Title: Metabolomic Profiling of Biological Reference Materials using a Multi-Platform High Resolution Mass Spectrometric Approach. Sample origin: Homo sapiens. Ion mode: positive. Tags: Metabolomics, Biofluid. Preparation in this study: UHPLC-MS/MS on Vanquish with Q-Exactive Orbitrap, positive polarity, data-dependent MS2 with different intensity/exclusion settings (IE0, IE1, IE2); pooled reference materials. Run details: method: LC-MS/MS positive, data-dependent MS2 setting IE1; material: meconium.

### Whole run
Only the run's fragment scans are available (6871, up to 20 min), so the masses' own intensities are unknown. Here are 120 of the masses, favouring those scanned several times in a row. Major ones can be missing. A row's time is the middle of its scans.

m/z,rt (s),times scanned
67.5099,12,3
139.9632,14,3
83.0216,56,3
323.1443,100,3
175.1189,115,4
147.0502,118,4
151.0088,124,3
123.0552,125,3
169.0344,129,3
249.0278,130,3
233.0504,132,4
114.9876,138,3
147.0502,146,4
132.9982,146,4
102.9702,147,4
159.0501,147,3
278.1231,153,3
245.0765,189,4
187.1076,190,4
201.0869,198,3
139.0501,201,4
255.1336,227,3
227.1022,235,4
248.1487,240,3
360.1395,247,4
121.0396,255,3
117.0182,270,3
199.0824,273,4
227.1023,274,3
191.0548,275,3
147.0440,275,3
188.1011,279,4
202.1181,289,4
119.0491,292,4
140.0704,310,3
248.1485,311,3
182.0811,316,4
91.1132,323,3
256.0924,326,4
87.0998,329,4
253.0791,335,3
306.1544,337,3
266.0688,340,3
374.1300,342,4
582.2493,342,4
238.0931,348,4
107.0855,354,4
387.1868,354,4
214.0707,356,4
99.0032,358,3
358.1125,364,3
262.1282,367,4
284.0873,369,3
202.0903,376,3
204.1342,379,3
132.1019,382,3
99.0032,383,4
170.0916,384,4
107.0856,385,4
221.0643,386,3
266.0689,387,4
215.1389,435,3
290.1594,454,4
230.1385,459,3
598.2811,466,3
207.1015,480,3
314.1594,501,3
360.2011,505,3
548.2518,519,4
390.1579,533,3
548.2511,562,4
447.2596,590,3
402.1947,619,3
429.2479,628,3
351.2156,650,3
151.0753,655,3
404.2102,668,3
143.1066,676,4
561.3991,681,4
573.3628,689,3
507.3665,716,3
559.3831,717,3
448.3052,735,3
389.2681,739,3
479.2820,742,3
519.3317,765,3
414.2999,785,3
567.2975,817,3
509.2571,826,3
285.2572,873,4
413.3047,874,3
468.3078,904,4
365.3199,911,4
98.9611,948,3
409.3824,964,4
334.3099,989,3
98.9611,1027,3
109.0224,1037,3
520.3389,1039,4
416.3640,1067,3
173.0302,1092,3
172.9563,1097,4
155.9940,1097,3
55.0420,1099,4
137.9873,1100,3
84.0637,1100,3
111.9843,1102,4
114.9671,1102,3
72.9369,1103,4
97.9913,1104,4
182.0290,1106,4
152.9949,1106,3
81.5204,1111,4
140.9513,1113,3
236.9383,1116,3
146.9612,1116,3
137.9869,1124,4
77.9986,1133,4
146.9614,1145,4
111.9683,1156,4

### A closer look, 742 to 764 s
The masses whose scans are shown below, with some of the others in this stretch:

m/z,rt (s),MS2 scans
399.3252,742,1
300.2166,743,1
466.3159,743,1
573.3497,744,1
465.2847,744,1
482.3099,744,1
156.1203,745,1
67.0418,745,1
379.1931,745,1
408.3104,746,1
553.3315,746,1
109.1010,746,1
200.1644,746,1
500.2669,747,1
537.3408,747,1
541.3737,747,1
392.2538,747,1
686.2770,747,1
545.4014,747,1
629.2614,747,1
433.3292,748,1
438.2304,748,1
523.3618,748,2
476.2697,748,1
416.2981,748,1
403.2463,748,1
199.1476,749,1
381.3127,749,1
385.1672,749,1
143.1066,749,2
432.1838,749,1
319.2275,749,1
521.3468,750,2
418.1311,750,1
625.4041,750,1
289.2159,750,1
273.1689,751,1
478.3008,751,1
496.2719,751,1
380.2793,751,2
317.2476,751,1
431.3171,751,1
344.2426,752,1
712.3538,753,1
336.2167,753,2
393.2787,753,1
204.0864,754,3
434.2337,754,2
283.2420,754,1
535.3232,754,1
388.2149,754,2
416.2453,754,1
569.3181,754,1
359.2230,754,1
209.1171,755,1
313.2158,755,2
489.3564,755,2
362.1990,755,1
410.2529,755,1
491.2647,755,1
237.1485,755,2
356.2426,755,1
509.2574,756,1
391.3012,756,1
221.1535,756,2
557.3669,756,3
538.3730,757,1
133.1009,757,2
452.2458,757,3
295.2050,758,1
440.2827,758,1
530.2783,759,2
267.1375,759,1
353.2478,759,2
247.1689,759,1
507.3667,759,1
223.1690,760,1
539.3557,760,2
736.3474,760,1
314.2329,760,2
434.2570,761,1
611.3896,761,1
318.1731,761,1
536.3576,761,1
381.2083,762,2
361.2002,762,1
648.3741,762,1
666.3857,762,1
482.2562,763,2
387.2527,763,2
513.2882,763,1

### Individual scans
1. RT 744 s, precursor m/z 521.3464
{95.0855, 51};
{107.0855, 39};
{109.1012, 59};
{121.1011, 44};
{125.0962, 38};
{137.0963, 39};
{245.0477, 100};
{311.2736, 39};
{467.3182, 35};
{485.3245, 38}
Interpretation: Tentative composition C30H49O7+. Confidence 0.78.
Peak formulas, by exact mass:
  95.0855 C7H11+
  107.0855 C8H11+
  109.1012 C8H13+
  121.1011 C9H13+
  125.0962 C8H13O+
  137.0963 C9H13O+
  311.2736 C23H35+
  485.3245 C30H45O5+ (2 H2O lost)

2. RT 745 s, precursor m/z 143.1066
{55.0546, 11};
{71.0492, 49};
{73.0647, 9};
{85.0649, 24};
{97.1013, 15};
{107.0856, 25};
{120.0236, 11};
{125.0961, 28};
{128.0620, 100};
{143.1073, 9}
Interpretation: Ion formula C8H15O2+; adduct and structure open. Confidence 1.00.
Peak formulas, by exact mass:
  55.0546 C4H7+ (C4H8O2 lost)
  71.0492 C4H7O+ (C4H8O lost)
  73.0647 C4H9O+ (C4H6O lost)
  85.0649 C5H9O+ (C3H6O lost)
  97.1013 C7H13+ (CH2O2 lost)
  107.0856 C8H11+ (2 H2O lost)
  125.0961 C8H13O+ (H2O lost)
  143.1073 C8H15O2+ precursor

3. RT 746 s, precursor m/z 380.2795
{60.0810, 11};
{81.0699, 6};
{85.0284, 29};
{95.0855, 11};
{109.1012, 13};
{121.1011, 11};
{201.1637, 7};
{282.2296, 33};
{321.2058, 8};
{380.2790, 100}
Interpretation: CAR 15:3, C22H37NO4, [M+H]+; acylcarnitine by its class-specific fragments.
Peak formulas, by exact mass:
  60.0810 C3H10N+
  81.0699 C6H9+
  85.0284 C4H5O2+
  95.0855 C7H11+
  109.1012 C8H13+
  121.1011 C9H13+
  201.1637 C15H21+ (C7H17NO4 lost)
  321.2058 C19H29O4+ (C3H9N lost)
  380.2790 C22H38NO4+ precursor

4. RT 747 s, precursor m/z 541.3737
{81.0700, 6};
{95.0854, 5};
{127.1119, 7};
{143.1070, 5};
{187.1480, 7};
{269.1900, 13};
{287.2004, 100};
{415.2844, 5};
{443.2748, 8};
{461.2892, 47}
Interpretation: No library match. Ranked ion formulas (unconfirmed): C30H53O8+, score 0.69. Top candidate: [M+H]+ of C30H52O8. Assuming C30H53O8+: fragment formulas: 461.2892 C27H41O6+, 287.2004 C19H27O2+, 269.1900 C19H25O+, 187.1480 C14H19+, 143.1070 C8H15O2+, 127.1119 C8H15O+, 95.0854 C7H11+, 81.0700 C6H9+.

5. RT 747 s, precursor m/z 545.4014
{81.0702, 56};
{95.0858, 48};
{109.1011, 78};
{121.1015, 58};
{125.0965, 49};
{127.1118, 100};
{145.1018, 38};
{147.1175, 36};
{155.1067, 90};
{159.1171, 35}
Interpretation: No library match. No confident formula. Low-mass fragments fit 159.1171 C12H15+, 155.1067 C9H15O2+, 127.1118 C8H15O+, 125.0965 C8H13O+, 121.1015 C9H13+, 109.1011 C8H13+, 95.0858 C7H11+, 81.0702 C6H9+.

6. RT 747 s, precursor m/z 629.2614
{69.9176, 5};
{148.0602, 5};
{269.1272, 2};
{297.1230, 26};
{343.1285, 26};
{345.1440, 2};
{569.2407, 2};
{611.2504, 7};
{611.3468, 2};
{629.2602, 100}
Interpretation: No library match. Ranked ion formulas (unconfirmed): C31H38FN4O9+, score 0.64; C37H38N2NaO6+, score 0.25. Top candidate: [M+H]+ of C31H37FN4O9. Assuming C31H38FN4O9+: peaks explained: 611.2504 C31H36FN4O8+, 569.2407 C29H34FN4O7+, 345.1440 C18H21N2O5+, 343.1285 C18H19N2O5+, 297.1230 C17H17N2O3+, 148.0602 C5H10NO4+. Losses from the precursor: H2O to 611.2504.

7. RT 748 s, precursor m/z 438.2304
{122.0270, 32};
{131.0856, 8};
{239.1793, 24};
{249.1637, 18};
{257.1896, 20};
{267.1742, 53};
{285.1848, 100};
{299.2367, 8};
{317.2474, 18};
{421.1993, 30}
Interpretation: Formula C23H35NO5S ([M+H]+), rings plus double bonds: 7. No structure assigned.
Peak formulas, by exact mass:
  122.0270 C3H8NO2S+
  131.0856 C10H11+
  239.1793 C18H23+ (C5H13NO5S lost)
  257.1896 C18H25O+ (C5H11NO4S lost)
  267.1742 C19H23O+
  285.1848 C19H25O2+ (C4H11NO3S lost)
  299.2367 C21H31O+ (C2H5NO4S lost)
  317.2474 C21H33O2+ (C2H3NO3S lost)

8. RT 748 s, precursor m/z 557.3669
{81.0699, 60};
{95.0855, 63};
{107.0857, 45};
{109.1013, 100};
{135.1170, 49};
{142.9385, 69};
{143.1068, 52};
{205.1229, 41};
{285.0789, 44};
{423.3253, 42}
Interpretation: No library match. No confident formula. Low-mass fragments fit 143.1068 C8H15O2+, 135.1170 C10H15+, 109.1013 C8H13+, 107.0857 C8H11+, 95.0855 C7H11+, 81.0699 C6H9+.

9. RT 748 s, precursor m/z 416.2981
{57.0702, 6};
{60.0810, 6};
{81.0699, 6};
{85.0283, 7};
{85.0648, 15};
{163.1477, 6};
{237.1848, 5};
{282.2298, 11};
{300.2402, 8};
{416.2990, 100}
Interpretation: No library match. No confident formula. Low-mass fragments fit 163.1477 C12H19+, 85.0648 C5H9O+, 85.0283 C4H5O2+, 81.0699 C6H9+, 60.0810 C3H10N+, 57.0702 C4H9+. Often a marker: 85.0283 (the acylcarnitine marker); isomers are possible.

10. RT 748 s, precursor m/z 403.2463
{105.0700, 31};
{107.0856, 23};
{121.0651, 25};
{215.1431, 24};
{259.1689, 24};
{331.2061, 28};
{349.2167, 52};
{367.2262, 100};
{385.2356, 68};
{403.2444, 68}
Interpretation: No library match. No confident formula. Losses from the precursor: H2O to 385.2356, 2 H2O to 367.2262. Low-mass fragments fit 121.0651 C8H9O+, 107.0856 C8H11+, 105.0700 C8H9+.

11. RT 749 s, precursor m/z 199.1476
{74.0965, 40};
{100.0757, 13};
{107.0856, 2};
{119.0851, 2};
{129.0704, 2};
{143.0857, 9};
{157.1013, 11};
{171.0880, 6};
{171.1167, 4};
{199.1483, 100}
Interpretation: Ion formula C15H19+; adduct and structure open.

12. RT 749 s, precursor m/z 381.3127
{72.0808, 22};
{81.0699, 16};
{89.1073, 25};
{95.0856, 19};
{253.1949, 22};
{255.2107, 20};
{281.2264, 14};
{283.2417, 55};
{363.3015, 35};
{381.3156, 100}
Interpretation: Ion formula C27H41O+; adduct and structure open. Confidence 0.99. Likely class: Steroids and steroid derivatives.
Peak formulas, by exact mass:
  81.0699 C6H9+
  95.0856 C7H11+
  253.1949 C19H25+ (C8H16O lost)
  255.2107 C19H27+ (C8H14O lost)
  281.2264 C21H29+ (C6H12O lost)
  283.2417 C21H31+ (C6H10O lost)
  381.3156 C27H41O+ precursor

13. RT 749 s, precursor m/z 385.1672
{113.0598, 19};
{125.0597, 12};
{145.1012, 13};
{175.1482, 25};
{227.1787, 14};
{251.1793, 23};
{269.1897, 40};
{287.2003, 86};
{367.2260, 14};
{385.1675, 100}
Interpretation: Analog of testosterone sulfate (CC12CCC(=O)C=C1CCC1C2CCC2(C)C(OS(=O)(=O)O)CCC12); mass difference +15.9949, +O. (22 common, 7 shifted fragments) Ion C19H29O6S+, neutral C19H28O6S. The link is tentative.
Peak formulas, by exact mass:
  113.0598 C6H9O2+
  125.0597 C7H9O2+
  145.1012 C11H13+
  175.1482 C13H19+
  287.2003 C19H27O2+ (H2O4S lost)
  385.1675 C19H29O6S+ precursor

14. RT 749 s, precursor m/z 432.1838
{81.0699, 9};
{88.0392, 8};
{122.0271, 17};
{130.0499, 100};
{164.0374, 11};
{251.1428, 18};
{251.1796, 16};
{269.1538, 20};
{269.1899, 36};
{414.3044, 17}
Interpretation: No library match. Ranked ion formulas (unconfirmed): C23H30NO5S+, score 0.63. Top candidate: [M+H]+ of C23H29NO5S. Assuming C23H30NO5S+: assigned product ions: 269.1899 C19H25O+, 269.1538 C18H21O2+, 251.1796 C19H23+, 251.1428 C18H19O+, 164.0374 C5H10NO3S+, 130.0499 C5H8NO3+, 122.0271 C3H8NO2S+, 88.0392 C3H6NO2+, 81.0699 C6H9+.

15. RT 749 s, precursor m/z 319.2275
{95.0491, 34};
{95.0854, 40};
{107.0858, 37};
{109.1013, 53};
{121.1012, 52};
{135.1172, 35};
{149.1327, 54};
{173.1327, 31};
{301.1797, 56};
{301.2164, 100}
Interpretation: Likely Steviol, C=C1CC23CCC4C(C)(C(=O)O)CCCC4(C)C2CCC1(O)C3 (C20H30O3, [M+H]+). Confidence 0.78.
Candidates for C20H30O3 [M+H]+, with the chance of each:
  Steviol, C=C1CC23CCC4C(C)(C(=O)O)CCCC4(C)C2CCC1(O)C3 (78%)
  something else (22%)
Peak formulas, by exact mass:
  95.0491 C6H7O+
  95.0854 C7H11+
  107.0858 C8H11+
  109.1013 C8H13+
  121.1012 C9H13+ (C11H18O3 lost)
  135.1172 C10H15+ (C10H16O3 lost)
  149.1327 C11H17+ (C9H14O3 lost)
  173.1327 C13H17+ (C7H14O3 lost)
  301.2164 C20H29O2+ (H2O lost)

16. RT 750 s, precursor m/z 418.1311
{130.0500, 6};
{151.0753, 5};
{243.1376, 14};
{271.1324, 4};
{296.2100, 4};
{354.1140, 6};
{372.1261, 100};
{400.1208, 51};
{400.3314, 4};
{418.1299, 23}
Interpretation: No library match. Ranked ion formulas (unconfirmed): C21H24NO6S+, score 0.82. Top candidate: [M+H]+ of C21H23NO6S. Assuming C21H24NO6S+: assigned ions: 400.1208 C21H22NO5S+, 372.1261 C20H22NO4S+, 271.1324 C17H19O3+, 243.1376 C16H19O2+, 151.0753 C9H11O2+, 130.0500 C5H8NO3+. Losses from the precursor: H2O to 400.1208, CH2O2 to 372.1261.

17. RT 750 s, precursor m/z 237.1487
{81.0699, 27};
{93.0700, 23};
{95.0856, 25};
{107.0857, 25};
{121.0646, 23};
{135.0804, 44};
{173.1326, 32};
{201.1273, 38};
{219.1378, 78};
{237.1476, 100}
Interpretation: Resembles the [M+H-2H2O]+ spectrum of Dihydroartemisinin (CC1CCC2C(C)C(O)OC3OC4(C)CCC1C32OO4, m/z 249.1485); the precursor differs by -C. 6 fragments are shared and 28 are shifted. Ion formula C14H21O3+. The link is tentative.
Peak formulas, by exact mass:
  81.0699 C6H9+ (C8H12O3 lost)
  93.0700 C7H9+ (C7H12O3 lost)
  95.0856 C7H11+ (C7H10O3 lost)
  107.0857 C8H11+ (C6H10O3 lost)
  121.0646 C8H9O+ (C6H12O2 lost)
  135.0804 C9H11O+ (C5H10O2 lost)
  173.1326 C13H17+ (CH2O2 + H2O lost)
  201.1273 C14H17O+ (2 H2O lost)
  219.1378 C14H19O2+ (H2O lost)
  237.1476 C14H21O3+ precursor

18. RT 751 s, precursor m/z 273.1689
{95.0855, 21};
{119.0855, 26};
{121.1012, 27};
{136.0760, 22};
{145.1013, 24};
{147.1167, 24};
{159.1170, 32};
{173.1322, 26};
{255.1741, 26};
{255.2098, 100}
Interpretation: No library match. No confident formula. Low-mass fragments fit 159.1170 C12H15+, 147.1167 C11H15+, 145.1013 C11H13+, 136.0760 C8H10NO+, 121.1012 C9H13+, 119.0855 C9H11+, 95.0855 C7H11+. Often a marker: 136.0760 (tyrosine immonium); isomers are possible.

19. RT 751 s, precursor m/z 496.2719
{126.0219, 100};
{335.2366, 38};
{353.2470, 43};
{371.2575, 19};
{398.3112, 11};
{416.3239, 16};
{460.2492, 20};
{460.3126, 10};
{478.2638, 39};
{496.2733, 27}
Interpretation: Likely formula C26H41NO6S ([M+H]+, ion C26H42NO6S+). Confidence 0.80. Likely class: Steroids and steroid derivatives.
Peak formulas, by exact mass:
  126.0219 C2H8NO3S+
  335.2366 C24H31O+
  353.2470 C24H33O2+
  371.2575 C24H35O3+ (C2H7NO3S lost)
  478.2638 C26H40NO5S+ (H2O lost)
  496.2733 C26H42NO6S+ precursor

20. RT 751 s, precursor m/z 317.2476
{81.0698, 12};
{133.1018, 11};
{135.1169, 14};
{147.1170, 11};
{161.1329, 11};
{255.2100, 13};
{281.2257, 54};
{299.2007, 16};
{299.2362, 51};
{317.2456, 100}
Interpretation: Ion formula C21H33O2+; adduct and structure open. Confidence 1.00. Likely class: Steroids and steroid derivatives.
Peak formulas, by exact mass:
  81.0698 C6H9+
  133.1018 C10H13+ (C11H20O2 lost)
  135.1169 C10H15+ (C11H18O2 lost)
  147.1170 C11H15+ (C10H18O2 lost)
  161.1329 C12H17+ (C9H16O2 lost)
  255.2100 C19H27+ (C2H6O2 lost)
  281.2257 C21H29+ (2 H2O lost)
  299.2362 C21H31O+ (H2O lost)
  317.2456 C21H33O2+ precursor

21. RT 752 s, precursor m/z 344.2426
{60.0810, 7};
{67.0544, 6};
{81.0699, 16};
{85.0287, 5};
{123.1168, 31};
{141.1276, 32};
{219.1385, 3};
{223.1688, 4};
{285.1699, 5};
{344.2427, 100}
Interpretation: Likely formula C18H33NO5 ([M+H]+, ion C18H34NO5+). Confidence 0.83.
Peak formulas, by exact mass:
  60.0810 C3H10N+
  67.0544 C5H7+
  81.0699 C6H9+
  85.0287 C4H5O2+
  123.1168 C9H15+
  141.1276 C9H17O+
  223.1688 C14H23O2+ (C4H11NO3 lost)
  285.1699 C15H25O5+ (C3H9N lost)
  344.2427 C18H34NO5+ precursor

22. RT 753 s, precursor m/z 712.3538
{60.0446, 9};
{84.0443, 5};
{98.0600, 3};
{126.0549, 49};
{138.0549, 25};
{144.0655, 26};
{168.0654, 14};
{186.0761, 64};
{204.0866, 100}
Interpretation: Tentative composition C35H54NO14+. Confidence 0.79.
Peak formulas, by exact mass:
  60.0446 C2H6NO+
  84.0443 C4H6NO+
  126.0549 C6H8NO2+
  138.0549 C7H8NO2+
  144.0655 C6H10NO3+
  168.0654 C8H10NO3+
  186.0761 C8H12NO4+
  204.0866 C8H14NO5+

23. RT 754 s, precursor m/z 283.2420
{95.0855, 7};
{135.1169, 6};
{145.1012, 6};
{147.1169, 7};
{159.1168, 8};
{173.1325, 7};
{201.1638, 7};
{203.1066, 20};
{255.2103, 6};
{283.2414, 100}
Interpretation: Ion formula C21H31+; adduct and structure open. Confidence 0.95.
Candidates for C21H34O2 [M+H-2H2O]+, with the chance of each:
  C=CC1CCC2C3C(O)CC4CC(O)CCC4(C)C3CCC12C (8%)
  C=CC1CCC2C3CCC4CC(O)CCC4(C)C3CC(O)C12C (8%)
  something else (84%)
Peak formulas, by exact mass:
  95.0855 C7H11+ (C14H20 lost)
  135.1169 C10H15+ (C11H16 lost)
  145.1012 C11H13+ (C10H18 lost)
  147.1169 C11H15+ (C10H16 lost)
  159.1168 C12H15+ (C9H16 lost)
  173.1325 C13H17+ (C8H14 lost)
  201.1638 C15H21+ (C6H10 lost)
  255.2103 C19H27+ (C2H4 lost)
  283.2414 C21H31+ precursor

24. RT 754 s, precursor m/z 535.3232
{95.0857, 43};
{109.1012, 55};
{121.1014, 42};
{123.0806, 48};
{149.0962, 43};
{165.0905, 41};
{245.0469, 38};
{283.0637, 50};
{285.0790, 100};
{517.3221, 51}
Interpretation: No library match. No confident formula. Low-mass fragments fit 149.0962 C10H13O+, 123.0806 C8H11O+, 121.1014 C9H13+, 109.1012 C8H13+, 95.0857 C7H11+.

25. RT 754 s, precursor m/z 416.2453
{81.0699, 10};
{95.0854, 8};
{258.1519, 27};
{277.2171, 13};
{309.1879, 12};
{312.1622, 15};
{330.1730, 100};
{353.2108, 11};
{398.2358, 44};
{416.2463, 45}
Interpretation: Tentative composition C21H38NO5S+. Confidence 0.57.
Peak formulas, by exact mass:
  81.0699 C6H9+
  95.0854 C7H11+
  258.1519 C13H24NO2S+ (C8H14O3 lost)
  277.2171 C18H29O2+ (C3H9NO3S lost)
  309.1879 C18H29O2S+ (C3H9NO3 lost)
  312.1622 C16H26NO3S+ (C5H12O2 lost)
  330.1730 C16H28NO4S+ (C5H10O lost)
  398.2358 C21H36NO4S+ (H2O lost)
  416.2463 C21H38NO5S+ precursor

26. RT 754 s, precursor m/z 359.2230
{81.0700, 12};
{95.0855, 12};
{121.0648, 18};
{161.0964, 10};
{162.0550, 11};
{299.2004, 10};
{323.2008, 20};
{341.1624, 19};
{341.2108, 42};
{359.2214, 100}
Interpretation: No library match. No confident formula. Low-mass fragments fit 121.0648 C8H9O+, 95.0855 C7H11+, 81.0700 C6H9+.

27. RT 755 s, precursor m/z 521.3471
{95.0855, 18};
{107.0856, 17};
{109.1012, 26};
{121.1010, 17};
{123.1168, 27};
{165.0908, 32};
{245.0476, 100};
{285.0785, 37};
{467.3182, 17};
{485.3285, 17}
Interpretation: Tentative composition C30H49O7+. Confidence 0.78.
Peak formulas, by exact mass:
  95.0855 C7H11+
  107.0856 C8H11+
  109.1012 C8H13+
  121.1010 C9H13+
  123.1168 C9H15+
  165.0908 C10H13O2+

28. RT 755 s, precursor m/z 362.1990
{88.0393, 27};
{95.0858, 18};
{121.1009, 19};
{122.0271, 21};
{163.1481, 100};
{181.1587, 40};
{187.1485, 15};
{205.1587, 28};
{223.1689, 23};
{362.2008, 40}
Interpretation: Likely formula C17H31NO5S ([M+H]+, ion C17H32NO5S+). Confidence 0.83.
Peak formulas, by exact mass:
  88.0393 C3H6NO2+
  95.0858 C7H11+
  121.1009 C9H13+
  122.0271 C3H8NO2S+
  163.1481 C12H19+ (C5H13NO5S lost)
  181.1587 C12H21O+ (C5H11NO4S lost)
  187.1485 C14H19+
  205.1587 C14H21O+
  223.1689 C14H23O2+ (C3H9NO3S lost)
  362.2008 C17H32NO5S+ precursor

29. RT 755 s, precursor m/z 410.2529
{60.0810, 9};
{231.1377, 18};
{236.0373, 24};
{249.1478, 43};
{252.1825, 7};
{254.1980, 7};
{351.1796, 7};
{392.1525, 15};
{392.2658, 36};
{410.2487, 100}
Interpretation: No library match. No confident formula. Losses from the precursor: C3H9N to 351.1796. Low-mass fragments fit 60.0810 C3H10N+.

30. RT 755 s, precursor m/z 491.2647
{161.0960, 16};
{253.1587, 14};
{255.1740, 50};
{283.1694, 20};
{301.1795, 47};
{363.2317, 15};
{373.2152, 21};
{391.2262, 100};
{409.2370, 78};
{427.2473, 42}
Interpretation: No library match. Ranked ion formulas (unconfirmed): C27H39O8+, score 0.65; C28H35N4O4+, score 0.33. Assuming C27H39O8+: assigned product ions: 427.2473 C26H35O5+, 409.2370 C26H33O4+, 391.2262 C26H31O3+, 373.2152 C26H29O2+, 363.2317 C25H31O2+, 301.1795 C19H25O3+, 283.1694 C19H23O2+, 255.1740 C18H23O+, 253.1587 C18H21O+, 161.0960 C11H13O+.

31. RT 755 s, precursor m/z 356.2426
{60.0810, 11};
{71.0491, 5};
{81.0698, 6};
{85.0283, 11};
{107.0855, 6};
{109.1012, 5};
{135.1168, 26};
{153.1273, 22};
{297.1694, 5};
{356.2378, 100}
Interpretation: Lipid: CAR 12:2;O (C19H33NO5, [M+H]+). The places of the oxygens and of any double bond are not determined.
Peak formulas, by exact mass:
  60.0810 C3H10N+
  71.0491 C4H7O+
  81.0698 C6H9+
  85.0283 C4H5O2+
  107.0855 C8H11+
  109.1012 C8H13+
  135.1168 C10H15+
  153.1273 C10H17O+
  297.1694 C16H25O5+ (C3H9N lost)

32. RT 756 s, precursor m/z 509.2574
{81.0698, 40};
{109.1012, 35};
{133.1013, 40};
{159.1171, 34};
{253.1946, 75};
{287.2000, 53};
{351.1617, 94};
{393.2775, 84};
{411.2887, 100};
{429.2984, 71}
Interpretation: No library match. Ranked ion formulas (unconfirmed): C27H41O7S+, score 0.27. Low-mass fragments fit 159.1171 C12H15+, 133.1013 C10H13+, 109.1012 C8H13+, 81.0698 C6H9+.

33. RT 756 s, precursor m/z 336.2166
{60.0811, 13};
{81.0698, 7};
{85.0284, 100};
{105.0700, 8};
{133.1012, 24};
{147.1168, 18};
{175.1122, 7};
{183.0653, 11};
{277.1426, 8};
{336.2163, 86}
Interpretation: Ion formula C19H30NO4+; adduct and structure open. Confidence 1.00. Likely class: Fatty Acyls.
Peak formulas, by exact mass:
  60.0811 C3H10N+
  81.0698 C6H9+
  85.0284 C4H5O2+
  105.0700 C8H9+
  133.1012 C10H13+
  147.1168 C11H15+ (C8H15NO4 lost)
  175.1122 C12H15O+ (C7H15NO3 lost)
  183.0653 C9H11O4+ (C10H19N lost)
  277.1426 C16H21O4+ (C3H9N lost)
  336.2163 C19H30NO4+ precursor

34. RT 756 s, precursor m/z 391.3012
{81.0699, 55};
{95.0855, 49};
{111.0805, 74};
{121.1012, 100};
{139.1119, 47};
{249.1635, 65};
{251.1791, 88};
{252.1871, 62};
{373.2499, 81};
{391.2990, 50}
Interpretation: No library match. No confident formula. Low-mass fragments fit 139.1119 C9H15O+, 121.1012 C9H13+, 111.0805 C7H11O+, 95.0855 C7H11+, 81.0699 C6H9+.

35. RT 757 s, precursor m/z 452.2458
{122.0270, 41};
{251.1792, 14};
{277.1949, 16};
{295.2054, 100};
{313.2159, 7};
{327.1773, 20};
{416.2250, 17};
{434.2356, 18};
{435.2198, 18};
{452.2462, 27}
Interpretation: Tentative composition C24H38NO5S+. Confidence 0.82. Likely class: Steroids and steroid derivatives.
Peak formulas, by exact mass:
  122.0270 C3H8NO2S+
  251.1792 C19H23+
  277.1949 C21H25+
  295.2054 C21H27O+
  313.2159 C21H29O2+ (C3H9NO3S lost)
  327.1773 C21H27OS+
  416.2250 C24H34NO3S+ (2 H2O lost)
  434.2356 C24H36NO4S+ (H2O lost)
  435.2198 C24H35O5S+ (NH3 lost)
  452.2462 C24H38NO5S+ precursor

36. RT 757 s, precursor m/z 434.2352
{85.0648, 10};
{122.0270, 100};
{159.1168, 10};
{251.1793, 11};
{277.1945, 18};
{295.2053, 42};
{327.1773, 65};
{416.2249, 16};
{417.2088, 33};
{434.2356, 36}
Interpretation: Ion formula C24H36NO4S+; adduct and structure open. Confidence 0.93.
Peak formulas, by exact mass:
  85.0648 C5H9O+
  122.0270 C3H8NO2S+
  159.1168 C12H15+
  251.1793 C19H23+ (C5H13NO4S lost)
  277.1945 C21H25+
  295.2053 C21H27O+ (C3H9NO3S lost)
  327.1773 C21H27OS+ (C3H9NO3 lost)
  416.2249 C24H34NO3S+ (H2O lost)
  417.2088 C24H33O4S+ (NH3 lost)
  434.2356 C24H36NO4S+ precursor

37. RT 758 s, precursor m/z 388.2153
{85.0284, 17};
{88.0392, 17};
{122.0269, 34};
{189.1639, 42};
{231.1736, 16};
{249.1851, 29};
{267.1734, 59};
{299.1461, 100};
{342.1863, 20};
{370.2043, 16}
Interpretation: Tentative composition C19H34NO5S+. Confidence 0.59.
Peak formulas, by exact mass:
  85.0284 C4H5O2+
  88.0392 C3H6NO2+
  122.0269 C3H8NO2S+
  189.1639 C14H21+ (C5H13NO5S lost)
  231.1736 C16H23O+
  249.1851 C16H25O2+ (C3H9NO3S lost)
  299.1461 C19H23OS+
  342.1863 C18H30O4S+•
  370.2043 C19H32NO4S+ (H2O lost)

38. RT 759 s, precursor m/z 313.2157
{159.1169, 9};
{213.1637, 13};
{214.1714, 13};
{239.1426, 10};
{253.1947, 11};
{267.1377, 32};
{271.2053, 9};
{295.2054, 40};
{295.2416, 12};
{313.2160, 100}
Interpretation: Ion formula C21H29O2+; adduct and structure open. Confidence 1.00.
Peak formulas, by exact mass:
  159.1169 C12H15+ (C9H14O2 lost)
  213.1637 C16H21+ (C5H8O2 lost)
  214.1714 C16H22+•
  239.1426 C17H19O+ (C4H10O lost)
  253.1947 C19H25+ (C2H4O2 lost)
  271.2053 C19H27O+ (C2H2O lost)
  295.2054 C21H27O+ (H2O lost)
  313.2160 C21H29O2+ precursor

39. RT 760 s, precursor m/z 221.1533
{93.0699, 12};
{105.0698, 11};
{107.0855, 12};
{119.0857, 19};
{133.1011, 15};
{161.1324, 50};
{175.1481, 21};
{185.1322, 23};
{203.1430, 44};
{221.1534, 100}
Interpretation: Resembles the [M+H-H2O]+ spectrum of Walleminone (C=C1CC(O)C(O)C(C)C(=O)CC2C1CC2(C)C, m/z 235.1693); the precursor differs by -CH2. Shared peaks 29, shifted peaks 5. Ion formula C14H21O2+. The scaffold is a hypothesis.
Peak formulas, by exact mass:
  93.0699 C7H9+ (C7H12O2 lost)
  105.0698 C8H9+ (C6H12O2 lost)
  107.0855 C8H11+ (C6H10O2 lost)
  119.0857 C9H11+ (C5H10O2 lost)
  133.1011 C10H13+ (C4H8O2 lost)
  161.1324 C12H17+ (C2H4O2 lost)
  175.1481 C13H19+ (CH2O2 lost)
  185.1322 C14H17+ (2 H2O lost)
  203.1430 C14H19O+ (H2O lost)
  221.1534 C14H21O2+ precursor

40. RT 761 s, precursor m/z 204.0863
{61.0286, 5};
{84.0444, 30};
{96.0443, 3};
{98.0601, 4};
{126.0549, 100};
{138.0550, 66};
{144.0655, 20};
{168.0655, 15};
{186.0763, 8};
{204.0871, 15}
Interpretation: Ion formula C8H14NO5+; adduct and structure open. Confidence 1.00. Likely class: Organooxygen compounds. Possibly formed in the source.
Peak formulas, by exact mass:
  61.0286 C2H5O2+ (C6H9NO3 lost)
  84.0444 C4H6NO+ (C4H8O4 lost)
  126.0549 C6H8NO2+ (C2H6O3 lost)
  138.0550 C7H8NO2+
  144.0655 C6H10NO3+ (C2H4O2 lost)
  168.0655 C8H10NO3+ (2 H2O lost)
  186.0763 C8H12NO4+ (H2O lost)
  204.0871 C8H14NO5+ precursor

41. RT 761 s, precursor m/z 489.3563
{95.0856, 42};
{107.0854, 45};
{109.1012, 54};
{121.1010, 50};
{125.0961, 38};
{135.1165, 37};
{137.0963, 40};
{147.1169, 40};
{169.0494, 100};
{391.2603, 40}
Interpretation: Ion formula C30H49O5+; adduct and structure open. Confidence 0.99.
Peak formulas, by exact mass:
  95.0856 C7H11+
  107.0854 C8H11+
  109.1012 C8H13+
  121.1010 C9H13+
  125.0961 C8H13O+
  135.1165 C10H15+
  137.0963 C9H13O+
  147.1169 C11H15+
  169.0494 C8H9O4+

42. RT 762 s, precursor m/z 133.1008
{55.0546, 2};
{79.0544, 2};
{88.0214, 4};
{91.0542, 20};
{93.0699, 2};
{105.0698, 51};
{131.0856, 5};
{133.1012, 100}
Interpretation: Ion formula C10H13+; adduct and structure open. Confidence 1.00. Likely class: Benzene and substituted derivatives.
Peak formulas, by exact mass:
  55.0546 C4H7+ (C6H6 lost)
  79.0544 C6H7+ (C4H6 lost)
  91.0542 C7H7+ (C3H6 lost)
  105.0698 C8H9+ (C2H4 lost)
  133.1012 C10H13+ precursor

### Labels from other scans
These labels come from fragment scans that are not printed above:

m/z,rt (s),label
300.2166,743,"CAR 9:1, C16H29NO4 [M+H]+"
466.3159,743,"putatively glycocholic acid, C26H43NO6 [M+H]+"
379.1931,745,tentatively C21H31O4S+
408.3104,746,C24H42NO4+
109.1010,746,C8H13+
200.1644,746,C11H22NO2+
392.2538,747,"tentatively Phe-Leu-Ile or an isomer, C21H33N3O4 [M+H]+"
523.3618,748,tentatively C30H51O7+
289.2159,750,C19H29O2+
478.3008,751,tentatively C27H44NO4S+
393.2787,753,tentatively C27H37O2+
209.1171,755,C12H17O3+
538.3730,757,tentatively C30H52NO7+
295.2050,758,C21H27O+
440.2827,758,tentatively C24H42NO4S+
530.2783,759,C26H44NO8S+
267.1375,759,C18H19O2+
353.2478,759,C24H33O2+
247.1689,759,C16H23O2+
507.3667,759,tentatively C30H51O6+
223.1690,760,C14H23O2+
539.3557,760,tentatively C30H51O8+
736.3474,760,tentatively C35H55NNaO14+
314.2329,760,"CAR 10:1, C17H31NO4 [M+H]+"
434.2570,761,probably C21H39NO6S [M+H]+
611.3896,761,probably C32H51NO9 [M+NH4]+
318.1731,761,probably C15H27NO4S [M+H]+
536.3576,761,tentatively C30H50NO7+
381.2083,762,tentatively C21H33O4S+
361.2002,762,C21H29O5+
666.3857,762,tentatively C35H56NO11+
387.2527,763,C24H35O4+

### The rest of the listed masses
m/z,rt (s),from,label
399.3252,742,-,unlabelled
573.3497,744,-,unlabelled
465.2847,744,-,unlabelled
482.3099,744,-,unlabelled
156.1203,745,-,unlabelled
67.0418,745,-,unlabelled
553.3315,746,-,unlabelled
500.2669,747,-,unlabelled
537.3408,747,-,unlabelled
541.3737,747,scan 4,unlabelled
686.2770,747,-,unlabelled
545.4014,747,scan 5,unlabelled
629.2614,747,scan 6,unlabelled
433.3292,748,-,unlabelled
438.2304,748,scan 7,probably C23H35NO5S [M+H]+
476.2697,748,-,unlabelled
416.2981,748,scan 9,unlabelled
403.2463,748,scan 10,unlabelled
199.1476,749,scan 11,probably C15H19+
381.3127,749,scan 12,C27H41O+
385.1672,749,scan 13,C19H29O6S+
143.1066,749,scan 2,C8H15O2+
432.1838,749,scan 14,unlabelled
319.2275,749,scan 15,"likely Steviol, C20H30O3 [M+H]+"
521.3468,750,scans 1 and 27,tentatively C30H49O7+
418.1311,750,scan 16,unlabelled
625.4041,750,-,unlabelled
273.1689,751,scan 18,unlabelled
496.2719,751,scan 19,probably C26H41NO6S [M+H]+
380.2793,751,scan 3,"CAR 15:3, C22H37NO4 [M+H]+"
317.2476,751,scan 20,C21H33O2+
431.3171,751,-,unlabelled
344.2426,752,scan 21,probably C18H33NO5 [M+H]+
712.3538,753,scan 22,tentatively C35H54NO14+
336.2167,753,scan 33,C19H30NO4+
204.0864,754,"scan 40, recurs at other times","C8H14NO5+ (perhaps background, or a peak's tail)"
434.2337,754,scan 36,C24H36NO4S+
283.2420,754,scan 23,C21H31+
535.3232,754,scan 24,unlabelled
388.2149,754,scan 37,tentatively C19H34NO5S+
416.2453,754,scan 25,tentatively C21H38NO5S+
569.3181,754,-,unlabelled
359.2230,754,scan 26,unlabelled
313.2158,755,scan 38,C21H29O2+
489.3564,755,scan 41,C30H49O5+
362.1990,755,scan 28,probably C17H31NO5S [M+H]+
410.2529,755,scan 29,unlabelled
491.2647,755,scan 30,unlabelled
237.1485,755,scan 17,C14H21O3+
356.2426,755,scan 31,"CAR 12:2;O, C19H33NO5 [M+H]+"
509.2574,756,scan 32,unlabelled
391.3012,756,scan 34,unlabelled
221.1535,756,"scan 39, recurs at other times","C14H21O2+ (perhaps background, or a peak's tail)"
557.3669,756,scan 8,unlabelled
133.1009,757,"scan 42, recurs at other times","C10H13+ (perhaps background, or a peak's tail)"
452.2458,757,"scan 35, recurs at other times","tentatively C24H38NO5S+ (perhaps background, or a peak's tail)"
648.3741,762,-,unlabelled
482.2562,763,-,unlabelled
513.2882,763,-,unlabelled